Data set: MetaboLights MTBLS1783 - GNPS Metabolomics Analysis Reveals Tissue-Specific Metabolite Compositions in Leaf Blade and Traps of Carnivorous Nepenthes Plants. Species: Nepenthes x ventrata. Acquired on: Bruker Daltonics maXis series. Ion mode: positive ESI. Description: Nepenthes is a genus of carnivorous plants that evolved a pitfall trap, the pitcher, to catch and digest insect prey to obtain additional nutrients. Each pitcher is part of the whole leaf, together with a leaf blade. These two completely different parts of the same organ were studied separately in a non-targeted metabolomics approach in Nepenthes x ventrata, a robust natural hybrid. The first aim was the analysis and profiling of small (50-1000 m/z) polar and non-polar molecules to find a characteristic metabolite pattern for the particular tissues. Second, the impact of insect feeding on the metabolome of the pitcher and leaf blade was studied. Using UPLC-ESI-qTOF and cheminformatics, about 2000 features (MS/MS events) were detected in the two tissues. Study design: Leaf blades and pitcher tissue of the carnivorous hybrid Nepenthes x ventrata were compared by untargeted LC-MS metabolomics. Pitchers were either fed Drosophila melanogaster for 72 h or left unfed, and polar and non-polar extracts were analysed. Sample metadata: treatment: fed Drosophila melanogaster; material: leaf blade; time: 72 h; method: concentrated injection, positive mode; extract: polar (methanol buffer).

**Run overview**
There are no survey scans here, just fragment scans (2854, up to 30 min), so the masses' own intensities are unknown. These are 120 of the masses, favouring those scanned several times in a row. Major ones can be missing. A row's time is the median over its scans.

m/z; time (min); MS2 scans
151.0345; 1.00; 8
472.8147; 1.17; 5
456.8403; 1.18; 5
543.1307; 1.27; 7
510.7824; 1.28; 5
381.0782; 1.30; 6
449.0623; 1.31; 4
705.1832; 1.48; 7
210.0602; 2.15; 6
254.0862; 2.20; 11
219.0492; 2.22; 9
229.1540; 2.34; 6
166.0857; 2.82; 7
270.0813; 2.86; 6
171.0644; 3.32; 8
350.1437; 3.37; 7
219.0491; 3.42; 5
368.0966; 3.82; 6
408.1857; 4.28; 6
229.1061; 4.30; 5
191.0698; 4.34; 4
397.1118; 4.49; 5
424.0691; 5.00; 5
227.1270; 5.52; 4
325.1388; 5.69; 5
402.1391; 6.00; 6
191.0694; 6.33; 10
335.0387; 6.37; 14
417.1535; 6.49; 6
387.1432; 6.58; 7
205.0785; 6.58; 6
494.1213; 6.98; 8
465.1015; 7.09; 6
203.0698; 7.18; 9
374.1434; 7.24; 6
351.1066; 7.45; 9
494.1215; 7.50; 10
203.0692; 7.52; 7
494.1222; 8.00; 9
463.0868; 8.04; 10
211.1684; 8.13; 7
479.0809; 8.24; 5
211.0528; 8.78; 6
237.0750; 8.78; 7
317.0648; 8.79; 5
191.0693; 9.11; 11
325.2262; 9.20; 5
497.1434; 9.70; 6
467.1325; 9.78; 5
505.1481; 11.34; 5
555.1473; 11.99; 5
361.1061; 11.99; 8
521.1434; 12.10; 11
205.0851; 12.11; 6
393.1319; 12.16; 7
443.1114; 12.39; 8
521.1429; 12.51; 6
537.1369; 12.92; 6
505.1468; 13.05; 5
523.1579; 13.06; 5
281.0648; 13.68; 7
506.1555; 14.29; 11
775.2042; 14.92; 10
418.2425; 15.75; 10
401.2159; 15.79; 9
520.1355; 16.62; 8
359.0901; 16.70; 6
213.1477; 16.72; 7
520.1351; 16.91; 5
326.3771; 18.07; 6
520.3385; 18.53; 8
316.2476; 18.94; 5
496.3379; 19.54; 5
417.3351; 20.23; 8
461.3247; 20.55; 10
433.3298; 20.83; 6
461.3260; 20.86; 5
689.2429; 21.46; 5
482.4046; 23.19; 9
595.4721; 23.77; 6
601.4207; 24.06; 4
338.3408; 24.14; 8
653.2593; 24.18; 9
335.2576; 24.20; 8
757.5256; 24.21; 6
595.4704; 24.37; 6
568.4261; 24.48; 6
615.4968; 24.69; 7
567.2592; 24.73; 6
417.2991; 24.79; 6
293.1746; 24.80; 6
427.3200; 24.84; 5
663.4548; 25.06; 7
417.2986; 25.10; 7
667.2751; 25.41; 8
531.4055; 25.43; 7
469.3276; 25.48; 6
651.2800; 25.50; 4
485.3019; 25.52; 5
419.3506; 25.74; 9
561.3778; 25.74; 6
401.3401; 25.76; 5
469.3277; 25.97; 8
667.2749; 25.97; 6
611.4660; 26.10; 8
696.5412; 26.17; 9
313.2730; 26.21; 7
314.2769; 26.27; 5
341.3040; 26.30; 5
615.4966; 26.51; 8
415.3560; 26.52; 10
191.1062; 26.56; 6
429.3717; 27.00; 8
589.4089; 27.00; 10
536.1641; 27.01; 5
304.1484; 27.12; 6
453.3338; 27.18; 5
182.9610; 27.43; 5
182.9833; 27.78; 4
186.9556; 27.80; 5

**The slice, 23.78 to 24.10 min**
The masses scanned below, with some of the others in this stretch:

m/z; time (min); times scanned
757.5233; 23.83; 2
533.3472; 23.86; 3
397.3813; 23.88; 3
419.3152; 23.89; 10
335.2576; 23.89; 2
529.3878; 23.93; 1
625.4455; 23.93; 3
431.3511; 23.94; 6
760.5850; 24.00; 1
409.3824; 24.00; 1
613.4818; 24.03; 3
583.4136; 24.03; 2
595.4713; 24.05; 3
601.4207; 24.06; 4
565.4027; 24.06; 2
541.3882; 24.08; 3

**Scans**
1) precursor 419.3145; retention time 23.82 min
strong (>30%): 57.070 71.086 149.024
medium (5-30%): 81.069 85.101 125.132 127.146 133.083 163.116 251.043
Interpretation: The ion is C26H43O4+. Confidence 0.98.
Possible structures for C26H42O4 [M+H]+ (probability):
  Diisononyl phthalate, CC(C)CCCCCCOC(=O)c1ccccc1C(=O)OCCCCCCC(C)C (0.10)
  Maxacalcitol, C=C1C(=CC=C2CCCC3(C)C2CCC3C(C)OCCC(C)(C)O)CC(O)CC1O (0.09)
  Bis(3,5,5-trimethylhexyl) phthalate, CC(CCOC(=O)c1ccccc1C(=O)OCCC(C)CC(C)(C)C)CC(C)(C)C (0.06)
  something else (0.75)
Annotated peaks:
  57.070 = C4H9+
  71.086 = C5H11+
  81.069 = C6H9+
  85.101 = C6H13+
  125.132 = C9H17+
  149.024 = C8H5O3+

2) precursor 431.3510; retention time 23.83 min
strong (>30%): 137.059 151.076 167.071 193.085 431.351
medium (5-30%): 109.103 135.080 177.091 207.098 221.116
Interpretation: Tentative composition C28H47O3+. Confidence 0.60.
Annotated peaks:
  135.080 = C9H11O+
  137.059 = C8H9O2+
  151.076 = C9H11O2+
  177.091 = C11H13O2+
  193.085 = C11H13O3+
  221.116 = C13H17O3+
  431.351 = C28H47O3+ (precursor)

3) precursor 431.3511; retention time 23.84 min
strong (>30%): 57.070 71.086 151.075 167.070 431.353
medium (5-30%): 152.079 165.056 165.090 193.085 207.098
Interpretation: Tentative composition C28H47O3+. Confidence 0.78.
Annotated peaks:
  57.070 = C4H9+
  71.086 = C5H11+
  151.075 = C9H11O2+
  165.090 = C10H13O2+
  167.070 = C9H11O3+
  193.085 = C11H13O3+
  431.353 = C28H47O3+ (precursor)

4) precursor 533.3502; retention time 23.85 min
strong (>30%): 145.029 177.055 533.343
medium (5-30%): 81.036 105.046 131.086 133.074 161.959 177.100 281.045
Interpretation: By mass alone: 131.086 C10H11+.

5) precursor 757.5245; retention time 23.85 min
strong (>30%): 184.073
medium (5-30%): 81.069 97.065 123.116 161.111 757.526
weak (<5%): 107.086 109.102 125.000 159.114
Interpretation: By mass alone: 123.116 C9H15+, 97.065 C6H9O+, 81.069 C6H9+.

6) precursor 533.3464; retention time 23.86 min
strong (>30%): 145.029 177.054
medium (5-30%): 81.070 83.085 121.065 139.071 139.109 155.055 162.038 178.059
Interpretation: Tentative composition C31H49O7+. Confidence 0.61.
Possible structures for C31H48O7 [M+H]+ (probability):
  CCCCCCCCC=CCCCCCCCC(=O)OCC(O)COC(=O)C=Cc1ccc(O)c(OC)c1 (0.24)
  CCCCCCCCC=CCCCCCCCC(=O)OC(CO)COC(=O)C=Cc1ccc(O)c(OC)c1 (0.14)
  CCCCCCCCC=CCCCCCCCC(=O)C(OC(=O)C=Cc1ccc(O)c(OC)c1)C(O)CO (0.08)
  something else (0.54)
Annotated peaks:
  81.070 = C6H9+
  83.085 = C6H11+
  121.065 = C8H9O+
  145.029 = C9H5O2+
  155.055 = C4H11O6+
  177.054 = C10H9O3+

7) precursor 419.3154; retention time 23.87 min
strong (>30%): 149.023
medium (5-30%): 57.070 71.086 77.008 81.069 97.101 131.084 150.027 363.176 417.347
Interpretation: Ion C26H43O4+, likely [M+H]+ of C26H42O4; structure open. Confidence 0.90.
Possible structures for C26H42O4 [M+H]+ (probability):
  Diisononyl phthalate, CC(C)CCCCCCOC(=O)c1ccccc1C(=O)OCCCCCCC(C)C (0.10)
  Octyl decyl phthalate, CCCCCCCCCCOC(=O)c1ccccc1C(=O)OCCCCCCCC (0.06)
  2-octadecoxycarbonylbenzoic acid, CCCCCCCCCCCCCCCCCCOC(=O)c1ccccc1C(=O)O (0.05)
  Dinonyl phthalate, CCCCCCCCCOC(=O)c1ccccc1C(=O)OCCCCCCCCC (0.04)
  something else (0.75)
Annotated peaks:
  57.070 = C4H9+
  71.086 = C5H11+
  81.069 = C6H9+
  97.101 = C7H13+
  149.023 = C8H5O3+

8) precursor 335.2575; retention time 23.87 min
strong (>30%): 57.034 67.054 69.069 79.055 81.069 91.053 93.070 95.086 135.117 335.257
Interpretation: Tentatively the lipid MG 18:3 (C21H36O4, [M+H-H2O]+). Confidence 0.57.
Annotated peaks:
  57.034 = C3H5O+
  67.054 = C5H7+
  69.069 = C5H9+
  81.069 = C6H9+
  91.053 = C7H7+
  93.070 = C7H9+
  95.086 = C7H11+
  135.117 = C10H15+
  335.257 = C21H35O3+ (precursor)

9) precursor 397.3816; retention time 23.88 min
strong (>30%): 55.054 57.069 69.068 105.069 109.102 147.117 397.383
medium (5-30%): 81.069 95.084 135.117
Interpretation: The ion is C29H49+. Confidence 0.99.
Annotated peaks:
  55.054 = C4H7+
  57.069 = C4H9+
  81.069 = C6H9+
  105.069 = C8H9+
  109.102 = C8H13+
  135.117 = C10H15+
  147.117 = C11H15+
  397.383 = C29H49+ (precursor)

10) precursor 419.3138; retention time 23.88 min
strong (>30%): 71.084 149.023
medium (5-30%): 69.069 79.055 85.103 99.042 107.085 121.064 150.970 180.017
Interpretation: Ion C26H43O4+, likely [M+H]+ of C26H42O4; structure open. Confidence 0.73.
Annotated peaks:
  69.069 = C5H9+
  79.055 = C6H7+
  107.085 = C8H11+
  121.064 = C8H9O+
  149.023 = C8H5O3+

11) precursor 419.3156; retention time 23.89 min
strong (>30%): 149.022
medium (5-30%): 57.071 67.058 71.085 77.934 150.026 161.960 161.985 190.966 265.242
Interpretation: Tentative composition C26H43O4+. Some main peaks are unassigned, so the spectrum may be mixed.

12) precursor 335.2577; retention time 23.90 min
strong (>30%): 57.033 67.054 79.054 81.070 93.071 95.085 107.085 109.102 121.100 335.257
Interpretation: Tentatively the lipid MG 18:3 (C21H36O4, [M+H-H2O]+). Confidence 0.56.
Annotated peaks:
  57.033 = C3H5O+
  67.054 = C5H7+
  79.054 = C6H7+
  81.070 = C6H9+
  95.085 = C7H11+
  107.085 = C8H11+
  121.100 = C9H13+
  335.257 = C21H35O3+ (precursor)

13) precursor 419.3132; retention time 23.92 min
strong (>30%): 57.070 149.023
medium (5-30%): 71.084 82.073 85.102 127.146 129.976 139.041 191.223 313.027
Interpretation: Ion C26H43O4+, likely [M+H]+ of C26H42O4; structure open. Confidence 0.71.
Possible structures for C26H42O4 [M+H]+ (probability):
  Diisononyl phthalate, CC(C)CCCCCCOC(=O)c1ccccc1C(=O)OCCCCCCC(C)C (0.26)
  Octyl decyl phthalate, CCCCCCCCCCOC(=O)c1ccccc1C(=O)OCCCCCCCC (0.06)
  bis(4,5-dimethylheptyl) benzene-1,2-dicarboxylate, CCC(C)C(C)CCCOC(=O)c1ccccc1C(=O)OCCCC(C)C(C)CC (0.05)
  bis(4,5,5-trimethylhexyl) benzene-1,2-dicarboxylate, CC(CCCOC(=O)c1ccccc1C(=O)OCCCC(C)C(C)(C)C)C(C)(C)C (0.05)
  Dinonyl phthalate, CCCCCCCCCOC(=O)c1ccccc1C(=O)OCCCCCCCCC (0.03)
  something else (0.55)
Annotated peaks:
  57.070 = C4H9+
  149.023 = C8H5O3+

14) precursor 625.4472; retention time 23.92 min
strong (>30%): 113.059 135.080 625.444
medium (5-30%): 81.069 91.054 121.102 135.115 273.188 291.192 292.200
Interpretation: Tentative composition C39H61O6+. A better scan would help confirm this.

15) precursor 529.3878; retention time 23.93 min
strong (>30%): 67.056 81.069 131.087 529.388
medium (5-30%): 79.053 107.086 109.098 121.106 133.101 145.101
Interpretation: Tentative composition C33H53O5+.

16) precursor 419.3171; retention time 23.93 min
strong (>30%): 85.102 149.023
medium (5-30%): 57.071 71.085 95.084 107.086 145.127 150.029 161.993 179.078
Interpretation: The ion is C26H43O4+. A better scan would help confirm this. Confidence 0.93.
Possible structures for C26H42O4 [M+H]+ (probability):
  Diisononyl phthalate, CC(C)CCCCCCOC(=O)c1ccccc1C(=O)OCCCCCCC(C)C (0.20)
  Octyl decyl phthalate, CCCCCCCCCCOC(=O)c1ccccc1C(=O)OCCCCCCCC (0.05)
  bis(2,6-dimethylheptyl) benzene-1,2-dicarboxylate, CC(C)CCCC(C)COC(=O)c1ccccc1C(=O)OCC(C)CCCC(C)C (0.03)
  Bis(3,5,5-trimethylhexyl) phthalate, CC(CCOC(=O)c1ccccc1C(=O)OCCC(C)CC(C)(C)C)CC(C)(C)C (0.03)
  Dinonyl phthalate, CCCCCCCCCOC(=O)c1ccccc1C(=O)OCCCCCCCCC (0.03)
  something else (0.66)
Annotated peaks:
  57.071 = C4H9+
  71.085 = C5H11+
  85.102 = C6H13+
  107.086 = C8H11+
  149.023 = C8H5O3+

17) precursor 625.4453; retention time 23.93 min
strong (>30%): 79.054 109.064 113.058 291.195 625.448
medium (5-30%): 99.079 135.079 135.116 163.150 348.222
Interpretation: Tentative composition C39H61O6+. A better scan would help confirm this.

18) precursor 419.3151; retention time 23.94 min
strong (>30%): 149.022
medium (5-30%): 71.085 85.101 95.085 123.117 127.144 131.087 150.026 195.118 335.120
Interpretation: The ion is C26H43O4+. Confidence 0.98.
Annotated peaks:
  71.085 = C5H11+
  85.101 = C6H13+
  95.085 = C7H11+
  123.117 = C9H15+
  149.022 = C8H5O3+

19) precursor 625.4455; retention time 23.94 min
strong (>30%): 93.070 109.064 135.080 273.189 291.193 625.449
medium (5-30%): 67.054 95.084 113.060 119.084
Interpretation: Tentative composition C39H61O6+.

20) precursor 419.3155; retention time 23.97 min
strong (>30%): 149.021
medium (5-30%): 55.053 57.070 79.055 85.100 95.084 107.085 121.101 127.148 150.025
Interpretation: Tentative composition C26H43O4+. Some main peaks are unassigned, so the spectrum may be mixed.

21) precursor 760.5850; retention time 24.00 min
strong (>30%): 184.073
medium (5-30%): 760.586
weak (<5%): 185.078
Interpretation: Fragments are those of a phosphatidylcholine. Mass fits PC 34:1, C42H82NO8P, as [M+H]+. Sum composition; the individual chains are not resolved.
Annotated peaks:
  184.073 = C5H15NO4P+
  760.586 = C42H83NO8P+ (precursor)

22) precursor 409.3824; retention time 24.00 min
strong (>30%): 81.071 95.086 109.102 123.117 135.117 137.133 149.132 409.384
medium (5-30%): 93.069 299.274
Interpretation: Tentative composition C30H49+. A better scan would help confirm this. Confidence 0.74.
Annotated peaks:
  95.086 = C7H11+
  109.102 = C8H13+
  123.117 = C9H15+
  135.117 = C10H15+
  137.133 = C10H17+
  149.132 = C11H17+
  299.274 = C22H35+
  409.384 = C30H49+ (precursor)

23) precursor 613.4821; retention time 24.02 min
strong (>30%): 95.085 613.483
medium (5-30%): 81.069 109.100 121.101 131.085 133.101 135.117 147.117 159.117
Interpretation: The ion is C39H65O5+. Confidence 1.00.
Annotated peaks:
  81.069 = C6H9+
  95.085 = C7H11+
  109.100 = C8H13+
  121.101 = C9H13+
  131.085 = C10H11+
  133.101 = C10H13+
  135.117 = C10H15+
  147.117 = C11H15+
  159.117 = C12H15+
  613.483 = C39H65O5+ (precursor)

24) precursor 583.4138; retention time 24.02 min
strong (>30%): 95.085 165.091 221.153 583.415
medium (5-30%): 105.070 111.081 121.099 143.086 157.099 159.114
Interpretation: The ion is C40H55O3+.

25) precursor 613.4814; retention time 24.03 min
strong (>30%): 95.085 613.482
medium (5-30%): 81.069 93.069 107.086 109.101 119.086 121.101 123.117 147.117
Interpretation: The ion is C39H65O5+. Confidence 1.00.
Annotated peaks:
  81.069 = C6H9+
  93.069 = C7H9+
  95.085 = C7H11+
  107.086 = C8H11+
  109.101 = C8H13+
  119.086 = C9H11+
  121.101 = C9H13+
  123.117 = C9H15+
  147.117 = C11H15+
  613.482 = C39H65O5+ (precursor)

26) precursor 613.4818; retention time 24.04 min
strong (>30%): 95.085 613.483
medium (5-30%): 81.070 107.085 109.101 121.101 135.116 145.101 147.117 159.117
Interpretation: The ion is C39H65O5+. Confidence 1.00. Likely class: Glycerolipids.
Annotated peaks:
  81.070 = C6H9+
  95.085 = C7H11+
  107.085 = C8H11+
  109.101 = C8H13+
  121.101 = C9H13+
  135.116 = C10H15+
  145.101 = C11H13+
  147.117 = C11H15+
  159.117 = C12H15+
  613.483 = C39H65O5+ (precursor)

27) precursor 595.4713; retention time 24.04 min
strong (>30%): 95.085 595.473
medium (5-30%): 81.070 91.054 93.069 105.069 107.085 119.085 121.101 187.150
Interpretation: The ion is C39H63O4+. Confidence 1.00. Likely class: Glycerolipids.
Annotated peaks:
  81.070 = C6H9+
  91.054 = C7H7+
  93.069 = C7H9+
  95.085 = C7H11+
  105.069 = C8H9+
  107.085 = C8H11+
  119.085 = C9H11+
  121.101 = C9H13+
  595.473 = C39H63O4+ (precursor)

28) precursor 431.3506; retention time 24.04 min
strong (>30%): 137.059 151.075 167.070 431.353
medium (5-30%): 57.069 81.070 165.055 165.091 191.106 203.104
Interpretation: The ion is C28H47O3+. Confidence 0.94.
Annotated peaks:
  57.069 = C4H9+
  81.070 = C6H9+
  137.059 = C8H9O2+
  151.075 = C9H11O2+
  165.055 = C9H9O3+
  165.091 = C10H13O2+
  167.070 = C9H11O3+
  191.106 = C12H15O2+
  431.353 = C28H47O3+ (precursor)

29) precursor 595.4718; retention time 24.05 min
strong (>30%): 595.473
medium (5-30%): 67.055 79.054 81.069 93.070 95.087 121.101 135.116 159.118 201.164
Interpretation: Ion C39H63O4+, likely [M+H-H2O]+ of C39H64O5; structure open. Confidence 0.81.
Annotated peaks:
  67.055 = C5H7+
  79.054 = C6H7+
  81.069 = C6H9+
  93.070 = C7H9+
  121.101 = C9H13+
  135.116 = C10H15+
  201.164 = C15H21+
  595.473 = C39H63O4+ (precursor)

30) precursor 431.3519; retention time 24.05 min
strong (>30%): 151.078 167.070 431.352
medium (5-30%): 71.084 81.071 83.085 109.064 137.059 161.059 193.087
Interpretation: Tentative composition C28H47O3+. Confidence 0.80.
Annotated peaks:
  83.085 = C6H11+
  109.064 = C7H9O+
  137.059 = C8H9O2+
  161.059 = C10H9O2+
  167.070 = C9H11O3+
  431.352 = C28H47O3+ (precursor)

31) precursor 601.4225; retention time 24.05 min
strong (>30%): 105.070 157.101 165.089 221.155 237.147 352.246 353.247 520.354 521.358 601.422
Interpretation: Tentative composition C40H57O4+.

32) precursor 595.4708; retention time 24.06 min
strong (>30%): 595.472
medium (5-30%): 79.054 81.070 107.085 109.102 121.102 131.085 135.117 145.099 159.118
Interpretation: Tentative composition C39H63O4+.

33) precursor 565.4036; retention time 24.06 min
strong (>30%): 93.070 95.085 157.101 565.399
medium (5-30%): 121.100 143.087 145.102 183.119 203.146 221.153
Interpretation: Tentative composition C40H53O2+.

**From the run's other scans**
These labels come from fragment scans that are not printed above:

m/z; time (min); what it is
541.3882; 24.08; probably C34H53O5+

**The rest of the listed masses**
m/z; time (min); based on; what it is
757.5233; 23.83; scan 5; no label
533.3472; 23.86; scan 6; tentatively C31H49O7+
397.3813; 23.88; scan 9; C29H49+
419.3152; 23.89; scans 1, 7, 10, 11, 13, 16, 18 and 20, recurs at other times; probably C26H42O4 [M+H]+ (perhaps background, or a peak's tail)
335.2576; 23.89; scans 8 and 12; tentatively MG 18:3, C21H36O4 [M+H-H2O]+
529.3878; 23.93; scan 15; tentatively C33H53O5+
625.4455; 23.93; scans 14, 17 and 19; tentatively C39H61O6+
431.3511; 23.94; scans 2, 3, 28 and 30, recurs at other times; tentatively C28H47O3+ (perhaps background, or a peak's tail)
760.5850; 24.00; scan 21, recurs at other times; PC 34:1, C42H82NO8P [M+H]+ (perhaps background, or a peak's tail)
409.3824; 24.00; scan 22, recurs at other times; tentatively C30H49+ (perhaps background, or a peak's tail)
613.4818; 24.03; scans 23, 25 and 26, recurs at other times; C39H65O5+ (perhaps background, or a peak's tail)
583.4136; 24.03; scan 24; probably C40H55O3+
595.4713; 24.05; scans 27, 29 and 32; probably C39H64O5 [M+H-H2O]+
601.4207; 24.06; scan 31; tentatively C40H57O4+
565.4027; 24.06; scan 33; tentatively C40H53O2+